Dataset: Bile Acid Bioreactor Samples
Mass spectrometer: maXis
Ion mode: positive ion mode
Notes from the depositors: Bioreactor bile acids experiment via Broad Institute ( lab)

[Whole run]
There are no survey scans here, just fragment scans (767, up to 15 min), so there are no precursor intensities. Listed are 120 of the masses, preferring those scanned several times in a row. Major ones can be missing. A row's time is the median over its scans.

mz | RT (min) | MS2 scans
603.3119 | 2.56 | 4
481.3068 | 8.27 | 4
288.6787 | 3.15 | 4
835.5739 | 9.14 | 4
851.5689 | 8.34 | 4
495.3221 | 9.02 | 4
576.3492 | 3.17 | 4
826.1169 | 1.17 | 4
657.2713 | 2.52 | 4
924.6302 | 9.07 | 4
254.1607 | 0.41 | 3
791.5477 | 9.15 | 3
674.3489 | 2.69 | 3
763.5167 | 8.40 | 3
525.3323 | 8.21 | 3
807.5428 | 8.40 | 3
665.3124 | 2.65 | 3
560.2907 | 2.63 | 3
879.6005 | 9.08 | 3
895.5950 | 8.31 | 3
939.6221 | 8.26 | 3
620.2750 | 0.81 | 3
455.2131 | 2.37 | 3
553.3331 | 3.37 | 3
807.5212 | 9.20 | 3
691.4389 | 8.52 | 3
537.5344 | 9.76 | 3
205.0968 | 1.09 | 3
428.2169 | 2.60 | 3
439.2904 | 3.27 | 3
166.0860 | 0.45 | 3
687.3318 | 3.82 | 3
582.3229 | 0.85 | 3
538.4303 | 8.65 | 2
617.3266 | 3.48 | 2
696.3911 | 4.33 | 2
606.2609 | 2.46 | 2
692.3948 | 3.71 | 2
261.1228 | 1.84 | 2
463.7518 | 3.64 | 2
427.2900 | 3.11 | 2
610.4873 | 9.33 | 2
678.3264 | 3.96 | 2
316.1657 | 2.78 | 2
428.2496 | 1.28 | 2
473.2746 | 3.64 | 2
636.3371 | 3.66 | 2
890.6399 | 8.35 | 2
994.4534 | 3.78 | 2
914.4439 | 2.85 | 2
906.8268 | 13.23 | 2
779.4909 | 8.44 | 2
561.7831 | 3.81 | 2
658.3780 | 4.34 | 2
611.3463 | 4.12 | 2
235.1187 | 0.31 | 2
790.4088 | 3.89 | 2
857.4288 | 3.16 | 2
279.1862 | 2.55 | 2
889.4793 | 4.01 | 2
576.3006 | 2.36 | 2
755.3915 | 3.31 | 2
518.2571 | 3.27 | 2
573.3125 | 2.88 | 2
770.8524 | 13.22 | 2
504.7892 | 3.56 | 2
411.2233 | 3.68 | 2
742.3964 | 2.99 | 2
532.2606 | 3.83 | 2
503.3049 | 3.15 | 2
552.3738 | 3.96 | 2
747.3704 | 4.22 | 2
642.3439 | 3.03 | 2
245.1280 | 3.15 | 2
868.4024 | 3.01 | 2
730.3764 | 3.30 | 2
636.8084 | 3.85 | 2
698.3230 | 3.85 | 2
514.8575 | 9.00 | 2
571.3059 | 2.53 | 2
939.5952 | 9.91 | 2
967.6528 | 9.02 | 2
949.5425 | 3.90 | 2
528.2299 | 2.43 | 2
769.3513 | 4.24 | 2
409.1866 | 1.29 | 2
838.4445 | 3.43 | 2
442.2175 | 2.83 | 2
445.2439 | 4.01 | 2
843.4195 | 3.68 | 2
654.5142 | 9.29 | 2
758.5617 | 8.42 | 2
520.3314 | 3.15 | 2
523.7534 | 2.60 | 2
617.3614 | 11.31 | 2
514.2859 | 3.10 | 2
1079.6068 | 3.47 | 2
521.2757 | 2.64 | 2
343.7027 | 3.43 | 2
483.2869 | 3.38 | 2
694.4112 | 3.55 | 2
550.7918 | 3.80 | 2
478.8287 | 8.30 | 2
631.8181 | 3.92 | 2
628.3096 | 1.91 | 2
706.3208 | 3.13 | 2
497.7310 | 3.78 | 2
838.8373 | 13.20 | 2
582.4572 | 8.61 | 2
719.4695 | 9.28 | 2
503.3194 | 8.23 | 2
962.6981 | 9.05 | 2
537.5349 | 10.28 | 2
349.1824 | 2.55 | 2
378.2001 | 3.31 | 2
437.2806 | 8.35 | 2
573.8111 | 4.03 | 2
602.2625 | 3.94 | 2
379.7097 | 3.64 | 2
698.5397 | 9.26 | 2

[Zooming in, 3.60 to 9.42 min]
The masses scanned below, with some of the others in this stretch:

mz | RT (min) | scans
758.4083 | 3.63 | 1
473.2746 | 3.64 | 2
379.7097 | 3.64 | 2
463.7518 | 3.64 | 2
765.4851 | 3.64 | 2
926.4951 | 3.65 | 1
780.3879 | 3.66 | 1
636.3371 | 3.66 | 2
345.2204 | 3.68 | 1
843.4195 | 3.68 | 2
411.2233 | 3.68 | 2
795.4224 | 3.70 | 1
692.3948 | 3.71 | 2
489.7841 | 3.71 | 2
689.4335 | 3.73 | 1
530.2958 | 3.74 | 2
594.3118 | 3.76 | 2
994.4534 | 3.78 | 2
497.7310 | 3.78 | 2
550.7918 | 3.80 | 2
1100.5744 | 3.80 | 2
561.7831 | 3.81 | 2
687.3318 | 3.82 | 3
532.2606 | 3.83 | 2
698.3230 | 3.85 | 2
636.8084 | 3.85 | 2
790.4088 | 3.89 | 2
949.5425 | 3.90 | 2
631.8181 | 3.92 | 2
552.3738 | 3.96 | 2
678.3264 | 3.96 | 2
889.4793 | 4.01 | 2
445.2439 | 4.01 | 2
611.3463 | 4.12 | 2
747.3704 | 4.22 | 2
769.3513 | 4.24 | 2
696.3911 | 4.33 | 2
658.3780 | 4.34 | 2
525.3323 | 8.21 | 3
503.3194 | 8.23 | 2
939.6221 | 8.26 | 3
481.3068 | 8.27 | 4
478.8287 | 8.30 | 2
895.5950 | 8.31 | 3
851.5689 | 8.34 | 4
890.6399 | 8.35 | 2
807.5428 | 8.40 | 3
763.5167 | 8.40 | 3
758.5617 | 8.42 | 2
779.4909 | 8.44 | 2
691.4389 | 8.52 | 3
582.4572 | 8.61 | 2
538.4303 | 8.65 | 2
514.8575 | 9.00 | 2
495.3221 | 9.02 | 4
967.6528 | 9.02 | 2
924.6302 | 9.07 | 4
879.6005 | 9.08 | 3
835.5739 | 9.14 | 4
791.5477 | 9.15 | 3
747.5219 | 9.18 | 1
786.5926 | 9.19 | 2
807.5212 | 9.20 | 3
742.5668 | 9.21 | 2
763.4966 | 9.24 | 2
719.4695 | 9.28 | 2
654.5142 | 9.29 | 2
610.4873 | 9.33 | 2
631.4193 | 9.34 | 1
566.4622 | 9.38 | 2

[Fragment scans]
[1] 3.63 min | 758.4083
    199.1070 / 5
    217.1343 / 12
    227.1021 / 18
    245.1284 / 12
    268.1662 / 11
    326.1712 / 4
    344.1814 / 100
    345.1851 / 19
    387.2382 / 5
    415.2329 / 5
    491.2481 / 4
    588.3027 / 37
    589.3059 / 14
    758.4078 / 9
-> Ion C37H56N7O10+, likely [M+H]+ of C37H55N7O10; structure open. (p = 0.88).
Assigned peaks:
- 199.1070 C9H15N2O3+
- 217.1343 C13H17N2O+
- 245.1284 C14H17N2O2+
- 758.4078 precursor
Ranked candidates for C37H55N7O10 [M+H]+:
- CC(NC(=O)C(N)C(C)C)C(=O)N1CCCC1C(=O)NC(Cc1ccccc1)C(=O)N1CCCC1C(=O)NC(CCC(=O)O)C(=O)NC(C(=O)O)C(C)C (in silico) 0.22
- something else 0.78

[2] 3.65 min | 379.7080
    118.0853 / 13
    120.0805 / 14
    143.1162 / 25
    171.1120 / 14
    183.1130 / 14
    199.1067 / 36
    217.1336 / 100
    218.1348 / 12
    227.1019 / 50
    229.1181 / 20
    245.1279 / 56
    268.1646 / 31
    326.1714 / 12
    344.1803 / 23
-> Fragments with one fitting formula: 118.0853 C5H12NO2+. No confident formula. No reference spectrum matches.

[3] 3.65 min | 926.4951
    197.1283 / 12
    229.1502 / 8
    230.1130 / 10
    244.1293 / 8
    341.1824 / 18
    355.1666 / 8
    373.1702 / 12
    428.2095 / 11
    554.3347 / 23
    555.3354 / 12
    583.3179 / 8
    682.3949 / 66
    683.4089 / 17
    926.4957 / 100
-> Ion C45H68N9O12+, likely [M+H]+ of C45H67N9O12; structure open. A better scan would help confirm this. (p = 0.74).
Assigned peaks:
- 197.1283 C10H17N2O2+
- 926.4957 precursor

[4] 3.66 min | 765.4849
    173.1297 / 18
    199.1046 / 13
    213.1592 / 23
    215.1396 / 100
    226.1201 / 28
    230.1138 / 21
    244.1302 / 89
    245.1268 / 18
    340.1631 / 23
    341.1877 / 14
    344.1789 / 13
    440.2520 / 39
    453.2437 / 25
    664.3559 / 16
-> Ion C37H65N8O9+, likely [M+H]+ of C37H64N8O9; structure open. A better scan would help confirm this. (p = 0.72).
Assigned peaks:
- 173.1297 C8H17N2O2+
- 215.1396 C10H19N2O3+

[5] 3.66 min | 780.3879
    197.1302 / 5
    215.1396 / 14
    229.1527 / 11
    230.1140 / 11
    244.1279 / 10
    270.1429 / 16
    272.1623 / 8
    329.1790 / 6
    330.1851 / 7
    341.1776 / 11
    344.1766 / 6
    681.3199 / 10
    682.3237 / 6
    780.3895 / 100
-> Appears at about the same time as scan 1, and together they fit one molecule, C37H55N7O10, as [M+H]+ there and [M+Na]+ here. That would make the ion C37H55N7NaO10+.

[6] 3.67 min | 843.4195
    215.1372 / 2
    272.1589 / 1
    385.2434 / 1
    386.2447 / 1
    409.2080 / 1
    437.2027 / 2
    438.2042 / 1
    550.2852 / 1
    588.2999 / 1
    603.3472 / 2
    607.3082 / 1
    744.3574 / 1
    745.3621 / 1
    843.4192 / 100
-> Ion C38H60N8NaO12+, likely [M+Na]+ of C38H60N8O12; structure open. This ion alone may not settle the call. (p = 0.87)

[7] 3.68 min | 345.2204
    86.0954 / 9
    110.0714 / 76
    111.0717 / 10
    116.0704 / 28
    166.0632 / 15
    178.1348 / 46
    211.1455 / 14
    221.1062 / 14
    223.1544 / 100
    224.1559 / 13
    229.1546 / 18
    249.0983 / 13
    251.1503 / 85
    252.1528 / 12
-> Likely magnesium adduct ion: MgC13H34N2O5Na+. (p = 0.51)

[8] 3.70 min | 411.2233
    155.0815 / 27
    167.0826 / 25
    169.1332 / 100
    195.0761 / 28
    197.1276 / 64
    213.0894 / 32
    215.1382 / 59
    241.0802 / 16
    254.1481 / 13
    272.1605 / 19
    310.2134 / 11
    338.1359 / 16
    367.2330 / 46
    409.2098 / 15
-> Neutral losses: CO2 to 367.2330. No confident formula. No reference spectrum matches.

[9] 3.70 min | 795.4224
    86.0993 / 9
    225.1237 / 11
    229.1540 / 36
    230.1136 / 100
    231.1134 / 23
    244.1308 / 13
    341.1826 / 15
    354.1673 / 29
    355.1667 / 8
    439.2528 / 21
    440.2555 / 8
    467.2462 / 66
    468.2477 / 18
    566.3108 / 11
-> Ion C36H59N8O12+, likely [M+H]+ of C36H58N8O12; structure open. (p = 0.74).
Assigned peaks:
- 225.1237 C11H17N2O3+
Ranked candidates for C36H58N8O12 [M+H]+:
- CCC(C)C(NC(=O)C(CCC(=O)O)NC(=O)C(CC(C)C)NC(=O)C1CCC(=O)N1)C(=O)NC(C(=O)N1CCCC1C(=O)NC(CC(N)=O)C(=O)O)C(C)C (in silico) 0.08
- CCC(C)C(NC(=O)C1CCC(=O)N1)C(=O)NC(CCC(=O)O)C(=O)NC(C(=O)NC(C(=O)N1CCCC1C(=O)NC(CC(N)=O)C(=O)O)C(C)C)C(C)CC (in silico) 0.03
- something else 0.89

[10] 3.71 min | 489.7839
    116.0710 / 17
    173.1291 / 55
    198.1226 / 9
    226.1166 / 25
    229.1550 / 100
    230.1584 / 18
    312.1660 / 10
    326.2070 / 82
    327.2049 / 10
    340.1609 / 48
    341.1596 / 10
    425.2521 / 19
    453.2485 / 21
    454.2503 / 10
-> Fragments with one fitting formula: 116.0710 C5H10NO2+. No confident formula. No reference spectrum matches.

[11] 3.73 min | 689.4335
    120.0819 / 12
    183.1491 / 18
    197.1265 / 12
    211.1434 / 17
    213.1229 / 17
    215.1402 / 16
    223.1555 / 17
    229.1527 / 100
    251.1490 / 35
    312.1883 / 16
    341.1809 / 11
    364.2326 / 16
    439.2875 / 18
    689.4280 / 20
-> Ion C34H57N8O7+, likely [M+H]+ of C34H56N8O7; structure open. (p = 0.71).
Assigned peaks:
- 120.0819 C8H10N+
- 183.1491 C10H19N2O+
- 215.1402 C10H19N2O3+
- 689.4280 precursor

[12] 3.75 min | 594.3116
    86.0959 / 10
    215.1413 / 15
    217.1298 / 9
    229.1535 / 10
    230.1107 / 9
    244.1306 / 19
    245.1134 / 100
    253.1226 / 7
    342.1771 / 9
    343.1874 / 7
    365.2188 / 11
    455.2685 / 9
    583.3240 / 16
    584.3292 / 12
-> Fragments with one fitting formula: 86.0959 C5H12N+. No confident formula. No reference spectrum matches.

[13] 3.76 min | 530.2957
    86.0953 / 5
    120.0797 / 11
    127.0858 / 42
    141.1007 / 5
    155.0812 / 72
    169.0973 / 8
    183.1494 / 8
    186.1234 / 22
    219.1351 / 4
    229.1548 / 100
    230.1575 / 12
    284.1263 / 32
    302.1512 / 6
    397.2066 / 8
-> Tentatively CCC(C)C(NC(=O)C1CCCN1C(=O)C(Cc1ccccc1)NC(=O)C1CCCN1C(=O)CN)C(=O)O or a related isomer (C27H39N5O6, [M+H]+). (p = 0.52).
Assigned peaks:
- 86.0953 C5H12N+
- 120.0797 C8H10N+
- 127.0858 C6H11N2O+
- 155.0812 C7H11N2O2+
- 169.0973 C8H13N2O2+
- 183.1494 C10H19N2O+
- 186.1234 C8H16N3O2+
- 219.1351 C9H19N2O4+
- 229.1548 C11H21N2O3+
- 302.1512 C16H20N3O3+
Ranked candidates for C27H39N5O6 [M+H]+:
- CCC(C)C(NC(=O)C1CCCN1C(=O)C(Cc1ccccc1)NC(=O)C1CCCN1C(=O)CN)C(=O)O 0.29
- CC(C)CC(NC(=O)C1CCCN1C(=O)C(Cc1ccccc1)NC(=O)C1CCCN1C(=O)CN)C(=O)O 0.17
- something else 0.54

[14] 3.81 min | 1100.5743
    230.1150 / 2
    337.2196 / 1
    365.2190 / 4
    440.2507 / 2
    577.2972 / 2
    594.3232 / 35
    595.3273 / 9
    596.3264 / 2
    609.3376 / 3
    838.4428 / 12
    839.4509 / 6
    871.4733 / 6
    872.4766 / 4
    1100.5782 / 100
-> Composition C55H78N11O13+; not identified further.

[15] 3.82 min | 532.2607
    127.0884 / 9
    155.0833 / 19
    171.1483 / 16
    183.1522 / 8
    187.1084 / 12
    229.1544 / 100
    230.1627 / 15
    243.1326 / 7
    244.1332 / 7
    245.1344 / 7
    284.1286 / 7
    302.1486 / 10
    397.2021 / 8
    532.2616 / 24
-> Fragments with one fitting formula: 127.0884 C6H11N2O+. No confident formula. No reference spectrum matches.

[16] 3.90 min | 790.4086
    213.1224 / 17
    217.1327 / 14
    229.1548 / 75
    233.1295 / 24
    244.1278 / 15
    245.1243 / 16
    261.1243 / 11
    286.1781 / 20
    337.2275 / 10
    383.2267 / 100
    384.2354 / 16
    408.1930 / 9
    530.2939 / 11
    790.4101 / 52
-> Tentatively CCC(C)C(NC(=O)C1CCCN1C(=O)CNC(=O)C1CCCN1C(=O)C(Cc1ccccc1)NC(=O)C1CCCN1C(=O)C(N)Cc1ccc(O)cc1)C(=O)O or a related isomer (C41H55N7O9, [M+H]+). (p = 0.65).
Assigned peaks:
- 213.1224 C10H17N2O3+
- 217.1327 C13H17N2O+
- 229.1548 C11H21N2O3+
- 233.1295 C13H17N2O2+
- 245.1243 C9H17N4O4+
- 337.2275 C22H29N2O+
- 790.4101 precursor

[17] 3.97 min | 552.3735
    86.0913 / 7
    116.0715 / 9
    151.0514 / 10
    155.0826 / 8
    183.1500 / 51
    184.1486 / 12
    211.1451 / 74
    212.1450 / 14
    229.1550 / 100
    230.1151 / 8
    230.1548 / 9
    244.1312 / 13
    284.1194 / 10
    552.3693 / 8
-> Ion C28H50N5O6+, likely [M+H]+ of C28H49N5O6; structure open. (p = 0.86).
Assigned peaks:
- 116.0715 C5H10NO2+
- 151.0514 C7H7N2O2+
- 155.0826 C7H11N2O2+
- 183.1500 C10H19N2O+
- 211.1451 C11H19N2O2+
- 212.1450 C15H18N+
- 229.1550 C11H21N2O3+
- 230.1548 C15H20NO+
- 284.1194 C19H14N3+
- 552.3693 precursor
Ranked candidates for C28H49N5O6 [M+H]+:
- CCC(C)C(N)C(=O)N1CCCC1C(=O)NC(C(=O)N1CCCC1C(=O)NC(C(=O)O)C(C)CC)C(C)CC (in silico) 0.16
- CC(C)CC(N)C(=O)N1CCCC1C(=O)NC(CC(C)C)C(=O)N1CCCC1C(=O)NC(CC(C)C)C(=O)O 0.05
- something else 0.79

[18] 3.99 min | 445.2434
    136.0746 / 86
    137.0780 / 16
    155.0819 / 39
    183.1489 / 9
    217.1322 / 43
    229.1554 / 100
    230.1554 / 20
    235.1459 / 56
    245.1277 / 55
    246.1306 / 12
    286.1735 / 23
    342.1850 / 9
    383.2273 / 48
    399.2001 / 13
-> Neutral losses: C2H6O to 399.2001. No confident formula. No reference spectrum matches.

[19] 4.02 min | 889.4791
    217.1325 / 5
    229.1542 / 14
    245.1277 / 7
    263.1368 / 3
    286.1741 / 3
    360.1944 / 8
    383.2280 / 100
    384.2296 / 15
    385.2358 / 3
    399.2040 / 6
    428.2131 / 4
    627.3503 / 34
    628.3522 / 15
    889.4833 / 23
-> Tentatively CCC(C)C(NC(=O)C1CCCN1C(=O)CNC(=O)C1CCCN1C(=O)C(Cc1ccccc1)NC(=O)C1CCCN1C(=O)C(Cc1ccc(O)cc1)NC(=O)C(N)C(C)C)C(=O)O or a related isomer (C46H64N8O10, [M+H]+). (p = 0.51). Class: Carboxylic acids and derivatives.
Assigned peaks:
- 217.1325 C13H17N2O+
- 889.4833 precursor
Ranked candidates for C46H64N8O10 [M+H]+:
- CCC(C)C(NC(=O)C1CCCN1C(=O)CNC(=O)C1CCCN1C(=O)C(Cc1ccccc1)NC(=O)C1CCCN1C(=O)C(Cc1ccc(O)cc1)NC(=O)C(N)C(C)C)C(=O)O 0.38
- something else 0.62

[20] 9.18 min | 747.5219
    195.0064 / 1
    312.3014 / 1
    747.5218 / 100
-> Tentatively CCCCCCCCCCCCCCCCCC(=O)OCCOCCOCCOCCOCCOCCOCCOCCOCCOCCO or a related isomer (C38H76O12, [M+Na]+). (p = 0.60) Class: Fatty Acyls. This ion alone may not settle the call.

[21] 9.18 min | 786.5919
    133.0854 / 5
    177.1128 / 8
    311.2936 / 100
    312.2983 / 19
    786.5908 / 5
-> Tentatively CCCCCCCCCCCCCCCCCC(=O)OCCOCCOCCOCCOCCOCCOCCOCCOCCOCCOCCO or a related isomer (C40H80O13, [M+NH4]+). (p = 0.66).
Assigned peaks:
- 133.0854 C6H13O3+
- 177.1128 C8H17O4+
- 311.2936 C20H39O2+
- 786.5908 precursor

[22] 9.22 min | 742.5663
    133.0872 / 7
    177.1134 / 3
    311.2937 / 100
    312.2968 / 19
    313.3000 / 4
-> Elutes with scan 20, and together they fit one molecule, C38H76O12, as [M+Na]+ there and [M+NH4]+ here. Tentatively CCCCCCCCCCCCCCCCCC(=O)OCCOCCOCCOCCOCCOCCOCCOCCOCCOCCO or a related isomer (C38H76O12, [M+NH4]+). (p = 0.69).
Assigned peaks:
- 133.0872 C6H13O3+
- 311.2937 C20H39O2+

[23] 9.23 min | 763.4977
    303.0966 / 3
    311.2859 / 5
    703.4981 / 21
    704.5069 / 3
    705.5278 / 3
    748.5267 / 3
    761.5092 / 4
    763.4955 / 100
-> Elutes with scan 20, and together they fit one molecule, C38H76O12, as [M+Na]+ there and [M+K]+ here. So this ion is probably C38H76KO12+.

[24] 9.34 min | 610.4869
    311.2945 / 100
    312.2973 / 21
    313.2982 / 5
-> Tentatively CCCCCCCCCCCCCCCCCC(=O)OCCOCCOCCOCCOCCOCCOCCO or a related isomer (C32H64O9, [M+NH4]+). (p = 0.58). Class: Fatty Acyls.
Assigned peaks:
- 311.2945 C20H39O2+

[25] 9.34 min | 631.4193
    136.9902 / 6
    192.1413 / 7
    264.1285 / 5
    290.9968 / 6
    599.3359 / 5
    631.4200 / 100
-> Comes out with scan 24, and together they fit one molecule, C32H64O9, as [M+NH4]+ there and [M+K]+ here. The ion is then C32H64KO9+.

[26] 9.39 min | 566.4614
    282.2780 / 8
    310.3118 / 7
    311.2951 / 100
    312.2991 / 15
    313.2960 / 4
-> Likely CCCCCCCCCCCCCCCCCC(=O)OCCOCCOCCOCCOCCOCCO or a close isomer (C30H60O8, [M+NH4]+). (p = 0.70). Class: Fatty Acyls.
Assigned peaks:
- 282.2780 C18H36NO+
- 310.3118 C20H40NO+
- 311.2951 C20H39O2+

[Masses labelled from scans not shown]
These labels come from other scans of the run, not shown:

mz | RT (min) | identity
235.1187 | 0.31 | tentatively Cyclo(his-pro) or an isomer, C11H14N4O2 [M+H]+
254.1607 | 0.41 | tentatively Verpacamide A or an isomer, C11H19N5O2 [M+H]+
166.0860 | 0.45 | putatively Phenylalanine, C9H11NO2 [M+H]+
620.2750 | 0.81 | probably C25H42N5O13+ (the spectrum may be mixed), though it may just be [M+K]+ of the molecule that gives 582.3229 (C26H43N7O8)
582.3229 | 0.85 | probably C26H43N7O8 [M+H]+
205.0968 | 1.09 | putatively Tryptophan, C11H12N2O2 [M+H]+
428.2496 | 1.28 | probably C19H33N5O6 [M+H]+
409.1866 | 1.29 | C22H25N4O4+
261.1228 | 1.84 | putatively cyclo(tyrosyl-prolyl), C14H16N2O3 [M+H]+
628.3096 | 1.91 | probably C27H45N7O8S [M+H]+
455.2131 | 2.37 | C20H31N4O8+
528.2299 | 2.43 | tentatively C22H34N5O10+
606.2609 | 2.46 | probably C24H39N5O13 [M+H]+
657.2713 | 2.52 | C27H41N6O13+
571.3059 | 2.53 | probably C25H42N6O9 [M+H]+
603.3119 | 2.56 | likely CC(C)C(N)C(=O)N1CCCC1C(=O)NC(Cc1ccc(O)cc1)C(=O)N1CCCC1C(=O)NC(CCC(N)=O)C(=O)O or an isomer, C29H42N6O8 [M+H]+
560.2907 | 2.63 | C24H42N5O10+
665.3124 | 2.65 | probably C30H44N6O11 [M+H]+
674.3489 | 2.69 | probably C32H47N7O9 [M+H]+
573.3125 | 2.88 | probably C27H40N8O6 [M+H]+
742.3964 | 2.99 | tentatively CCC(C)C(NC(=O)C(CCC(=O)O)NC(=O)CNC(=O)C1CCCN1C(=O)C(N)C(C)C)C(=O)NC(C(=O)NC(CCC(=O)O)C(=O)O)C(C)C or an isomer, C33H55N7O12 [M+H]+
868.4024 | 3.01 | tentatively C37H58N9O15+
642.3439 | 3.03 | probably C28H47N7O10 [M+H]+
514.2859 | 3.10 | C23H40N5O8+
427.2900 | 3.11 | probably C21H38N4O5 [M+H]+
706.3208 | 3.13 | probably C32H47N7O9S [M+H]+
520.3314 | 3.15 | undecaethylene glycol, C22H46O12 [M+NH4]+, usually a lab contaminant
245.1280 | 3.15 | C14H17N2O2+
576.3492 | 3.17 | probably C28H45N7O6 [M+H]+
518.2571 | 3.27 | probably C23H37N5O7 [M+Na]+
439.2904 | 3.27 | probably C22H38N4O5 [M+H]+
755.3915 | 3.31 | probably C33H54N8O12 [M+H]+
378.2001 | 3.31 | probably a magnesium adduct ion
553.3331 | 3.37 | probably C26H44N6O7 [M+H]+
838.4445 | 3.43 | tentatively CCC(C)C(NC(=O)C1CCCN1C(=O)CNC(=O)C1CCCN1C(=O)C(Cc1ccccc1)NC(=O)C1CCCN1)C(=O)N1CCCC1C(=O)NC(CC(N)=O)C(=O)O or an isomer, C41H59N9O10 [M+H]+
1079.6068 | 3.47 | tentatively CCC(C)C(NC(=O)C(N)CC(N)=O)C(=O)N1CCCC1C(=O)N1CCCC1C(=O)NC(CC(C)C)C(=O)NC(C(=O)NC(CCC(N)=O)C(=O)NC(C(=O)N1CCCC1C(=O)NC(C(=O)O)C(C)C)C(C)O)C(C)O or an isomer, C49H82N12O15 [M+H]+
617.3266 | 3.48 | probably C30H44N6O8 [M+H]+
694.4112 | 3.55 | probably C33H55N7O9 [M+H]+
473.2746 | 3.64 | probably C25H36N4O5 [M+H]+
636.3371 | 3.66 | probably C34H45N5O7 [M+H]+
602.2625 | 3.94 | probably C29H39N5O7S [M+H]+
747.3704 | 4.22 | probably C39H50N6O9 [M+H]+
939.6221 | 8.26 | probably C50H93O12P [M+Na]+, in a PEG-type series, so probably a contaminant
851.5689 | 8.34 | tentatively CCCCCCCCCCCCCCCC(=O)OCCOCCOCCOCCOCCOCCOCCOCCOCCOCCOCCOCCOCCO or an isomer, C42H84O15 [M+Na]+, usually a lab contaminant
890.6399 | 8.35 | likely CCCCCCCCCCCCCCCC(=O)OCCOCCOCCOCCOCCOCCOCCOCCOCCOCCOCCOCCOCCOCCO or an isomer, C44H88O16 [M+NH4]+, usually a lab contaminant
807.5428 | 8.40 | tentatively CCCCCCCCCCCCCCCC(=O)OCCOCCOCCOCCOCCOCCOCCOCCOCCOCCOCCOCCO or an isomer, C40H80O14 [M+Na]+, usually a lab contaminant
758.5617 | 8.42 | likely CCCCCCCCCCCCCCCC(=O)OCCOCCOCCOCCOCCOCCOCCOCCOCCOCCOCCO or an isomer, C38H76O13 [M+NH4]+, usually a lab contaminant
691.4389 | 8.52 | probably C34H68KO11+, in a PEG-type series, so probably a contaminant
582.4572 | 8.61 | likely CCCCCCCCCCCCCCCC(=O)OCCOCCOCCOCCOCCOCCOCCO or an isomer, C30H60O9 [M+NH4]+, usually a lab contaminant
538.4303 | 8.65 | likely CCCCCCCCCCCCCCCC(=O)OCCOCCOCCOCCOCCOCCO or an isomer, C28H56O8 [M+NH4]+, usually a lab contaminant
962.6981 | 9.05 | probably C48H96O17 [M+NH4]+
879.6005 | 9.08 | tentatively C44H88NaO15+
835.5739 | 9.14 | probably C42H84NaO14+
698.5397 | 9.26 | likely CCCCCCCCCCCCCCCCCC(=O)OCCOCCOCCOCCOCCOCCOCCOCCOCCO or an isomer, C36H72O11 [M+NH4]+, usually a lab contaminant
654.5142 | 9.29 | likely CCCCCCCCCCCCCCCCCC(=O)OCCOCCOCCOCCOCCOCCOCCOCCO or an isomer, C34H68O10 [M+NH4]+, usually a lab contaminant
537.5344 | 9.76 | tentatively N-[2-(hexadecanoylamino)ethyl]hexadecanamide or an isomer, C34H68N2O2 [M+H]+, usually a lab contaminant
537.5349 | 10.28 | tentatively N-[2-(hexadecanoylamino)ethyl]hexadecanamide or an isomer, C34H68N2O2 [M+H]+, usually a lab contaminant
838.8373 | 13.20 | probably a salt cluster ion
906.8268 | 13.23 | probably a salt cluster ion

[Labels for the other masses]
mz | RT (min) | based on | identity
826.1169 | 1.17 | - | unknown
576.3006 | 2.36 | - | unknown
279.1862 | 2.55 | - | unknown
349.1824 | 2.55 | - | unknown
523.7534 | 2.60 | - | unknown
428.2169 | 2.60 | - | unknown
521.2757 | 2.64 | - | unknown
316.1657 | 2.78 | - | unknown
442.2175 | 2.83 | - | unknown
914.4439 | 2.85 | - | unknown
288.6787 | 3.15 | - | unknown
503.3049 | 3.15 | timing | probably [M+H]+ of the molecule that gives 520.3314 (undecaethylene glycol), usually a lab contaminant
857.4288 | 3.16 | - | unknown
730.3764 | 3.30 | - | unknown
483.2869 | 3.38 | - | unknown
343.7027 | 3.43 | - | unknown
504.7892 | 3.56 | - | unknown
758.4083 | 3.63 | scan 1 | probably C37H55N7O10 [M+H]+
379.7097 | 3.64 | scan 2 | unknown
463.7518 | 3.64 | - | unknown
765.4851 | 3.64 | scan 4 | probably C37H64N8O9 [M+H]+
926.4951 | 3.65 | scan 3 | probably C45H67N9O12 [M+H]+
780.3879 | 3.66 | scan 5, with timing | probably [M+Na]+ of the molecule that gives 758.4083 (C37H55N7O10)
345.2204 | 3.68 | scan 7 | probably a magnesium adduct ion
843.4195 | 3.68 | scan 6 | probably C38H60N8O12 [M+Na]+
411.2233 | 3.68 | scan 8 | unknown
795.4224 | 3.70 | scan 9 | probably C36H58N8O12 [M+H]+
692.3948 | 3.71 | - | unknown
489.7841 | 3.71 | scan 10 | unknown
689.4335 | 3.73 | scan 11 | probably C34H56N8O7 [M+H]+
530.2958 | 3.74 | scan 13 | tentatively CCC(C)C(NC(=O)C1CCCN1C(=O)C(Cc1ccccc1)NC(=O)C1CCCN1C(=O)CN)C(=O)O or an isomer, C27H39N5O6 [M+H]+
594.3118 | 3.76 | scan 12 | unknown
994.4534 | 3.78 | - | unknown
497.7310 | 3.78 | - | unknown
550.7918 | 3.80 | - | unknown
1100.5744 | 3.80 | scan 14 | probably C55H78N11O13+
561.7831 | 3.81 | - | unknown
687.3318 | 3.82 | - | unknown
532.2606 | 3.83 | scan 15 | unknown
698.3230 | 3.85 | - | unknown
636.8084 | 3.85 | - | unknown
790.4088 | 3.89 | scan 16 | tentatively CCC(C)C(NC(=O)C1CCCN1C(=O)CNC(=O)C1CCCN1C(=O)C(Cc1ccccc1)NC(=O)C1CCCN1C(=O)C(N)Cc1ccc(O)cc1)C(=O)O or an isomer, C41H55N7O9 [M+H]+
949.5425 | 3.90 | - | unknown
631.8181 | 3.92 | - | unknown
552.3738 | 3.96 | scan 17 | probably C28H49N5O6 [M+H]+
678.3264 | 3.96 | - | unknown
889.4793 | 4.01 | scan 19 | tentatively CCC(C)C(NC(=O)C1CCCN1C(=O)CNC(=O)C1CCCN1C(=O)C(Cc1ccccc1)NC(=O)C1CCCN1C(=O)C(Cc1ccc(O)cc1)NC(=O)C(N)C(C)C)C(=O)O or an isomer, C46H64N8O10 [M+H]+
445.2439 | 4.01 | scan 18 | unknown
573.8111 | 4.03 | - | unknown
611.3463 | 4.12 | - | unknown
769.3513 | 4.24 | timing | probably [M+Na]+ of the molecule that gives 747.3704 (C39H50N6O9)
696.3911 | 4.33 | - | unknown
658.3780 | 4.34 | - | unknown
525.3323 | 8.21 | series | likely an ethoxylated polymer, one of a series with steps of C2H4O
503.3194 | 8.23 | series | likely an ethoxylated polymer, one of a series with steps of C2H4O
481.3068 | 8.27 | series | likely an ethoxylated polymer, one of a series with steps of C2H4O
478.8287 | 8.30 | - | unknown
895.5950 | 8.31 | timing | probably [M+Na]+ of the molecule that gives 890.6399 (C44H88O16), usually a lab contaminant
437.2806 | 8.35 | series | likely an ethoxylated polymer, one of a series with steps of C2H4O
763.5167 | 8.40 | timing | probably [M+Na]+ of the molecule that gives 758.5617 (C38H76O13), usually a lab contaminant
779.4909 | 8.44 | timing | probably [M+K]+ of the molecule that gives 758.5617 (C38H76O13), usually a lab contaminant
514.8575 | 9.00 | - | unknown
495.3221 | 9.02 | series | likely an ethoxylated polymer, one of a series with steps of C2H4O
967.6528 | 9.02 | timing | probably [M+Na]+ of the molecule that gives 962.6981 (C48H96O17)
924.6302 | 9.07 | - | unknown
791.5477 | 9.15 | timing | probably [M+Na]+ of the molecule that gives 786.5926 (C40H80O13), usually a lab contaminant
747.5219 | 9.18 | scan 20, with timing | probably [M+Na]+ of the molecule that gives 742.5668 (C38H76O12), usually a lab contaminant
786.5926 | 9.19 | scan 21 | tentatively CCCCCCCCCCCCCCCCCC(=O)OCCOCCOCCOCCOCCOCCOCCOCCOCCOCCOCCO or an isomer, C40H80O13 [M+NH4]+, usually a lab contaminant
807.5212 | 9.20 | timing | probably [M+K]+ of the molecule that gives 786.5926 (C40H80O13), usually a lab contaminant
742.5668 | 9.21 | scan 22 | tentatively CCCCCCCCCCCCCCCCCC(=O)OCCOCCOCCOCCOCCOCCOCCOCCOCCOCCO or an isomer, C38H76O12 [M+NH4]+, usually a lab contaminant
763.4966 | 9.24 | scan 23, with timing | probably [M+K]+ of the molecule that gives 742.5668 (C38H76O12), usually a lab contaminant
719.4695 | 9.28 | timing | probably [M+K]+ of the molecule that gives 698.5397 (C36H72O11), usually a lab contaminant
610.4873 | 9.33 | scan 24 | tentatively CCCCCCCCCCCCCCCCCC(=O)OCCOCCOCCOCCOCCOCCOCCO or an isomer, C32H64O9 [M+NH4]+, usually a lab contaminant
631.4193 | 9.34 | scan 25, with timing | probably [M+K]+ of the molecule that gives 610.4873 (tentatively CCCCCCCCCCCCCCCCCC(=O)OCCOCCOCCOCCOCCOCCOCCO or an isomer), usually a lab contaminant
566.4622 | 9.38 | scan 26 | likely CCCCCCCCCCCCCCCCCC(=O)OCCOCCOCCOCCOCCOCCO or an isomer, C30H60O8 [M+NH4]+, usually a lab contaminant
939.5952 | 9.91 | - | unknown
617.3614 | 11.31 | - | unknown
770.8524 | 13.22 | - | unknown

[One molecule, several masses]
- At 3.15 min, 2 masses probably come from one molecule, undecaethylene glycol (C22H46O12), usually a lab contaminant: 520.3314 [M+NH4]+ and 503.3049 [M+H]+.
- At 3.63 min, 2 masses probably come from one molecule, C37H55N7O10: 758.4083 [M+H]+ and 780.3879 [M+Na]+.
- At 4.22 min, 2 masses probably come from one molecule, C39H50N6O9: 747.3704 [M+H]+ and 769.3513 [M+Na]+.
- At 8.35 min, 2 masses probably come from one molecule, likely CCCCCCCCCCCCCCCC(=O)OCCOCCOCCOCCOCCOCCOCCOCCOCCOCCOCCOCCOCCOCCO or an isomer (C44H88O16), usually a lab contaminant: 890.6399 [M+NH4]+ and 895.5950 [M+Na]+.
- At 8.42 min, 3 masses probably come from one molecule, likely CCCCCCCCCCCCCCCC(=O)OCCOCCOCCOCCOCCOCCOCCOCCOCCOCCOCCO or an isomer (C38H76O13), usually a lab contaminant: 758.5617 [M+NH4]+, 763.5167 [M+Na]+ and 779.4909 [M+K]+.
- At 9.05 min, 2 masses probably come from one molecule, C48H96O17: 962.6981 [M+NH4]+ and 967.6528 [M+Na]+.
- At 9.19 min, 3 masses probably come from one molecule, tentatively CCCCCCCCCCCCCCCCCC(=O)OCCOCCOCCOCCOCCOCCOCCOCCOCCOCCOCCO or an isomer (C40H80O13), usually a lab contaminant: 786.5926 [M+NH4]+, 791.5477 [M+Na]+ and 807.5212 [M+K]+.
- At 9.21 min, 3 masses probably come from one molecule, tentatively CCCCCCCCCCCCCCCCCC(=O)OCCOCCOCCOCCOCCOCCOCCOCCOCCOCCO or an isomer (C38H76O12), usually a lab contaminant: 742.5668 [M+NH4]+, 747.5219 [M+Na]+ and 763.4966 [M+K]+.
- At 9.26 min, 2 masses probably come from one molecule, likely CCCCCCCCCCCCCCCCCC(=O)OCCOCCOCCOCCOCCOCCOCCOCCOCCO or an isomer (C36H72O11), usually a lab contaminant: 698.5397 [M+NH4]+ and 719.4695 [M+K]+.
- At 9.33 min, 2 masses probably come from one molecule, tentatively CCCCCCCCCCCCCCCCCC(=O)OCCOCCOCCOCCOCCOCCOCCO or an isomer (C32H64O9), usually a lab contaminant: 610.4873 [M+NH4]+ and 631.4193 [M+K]+.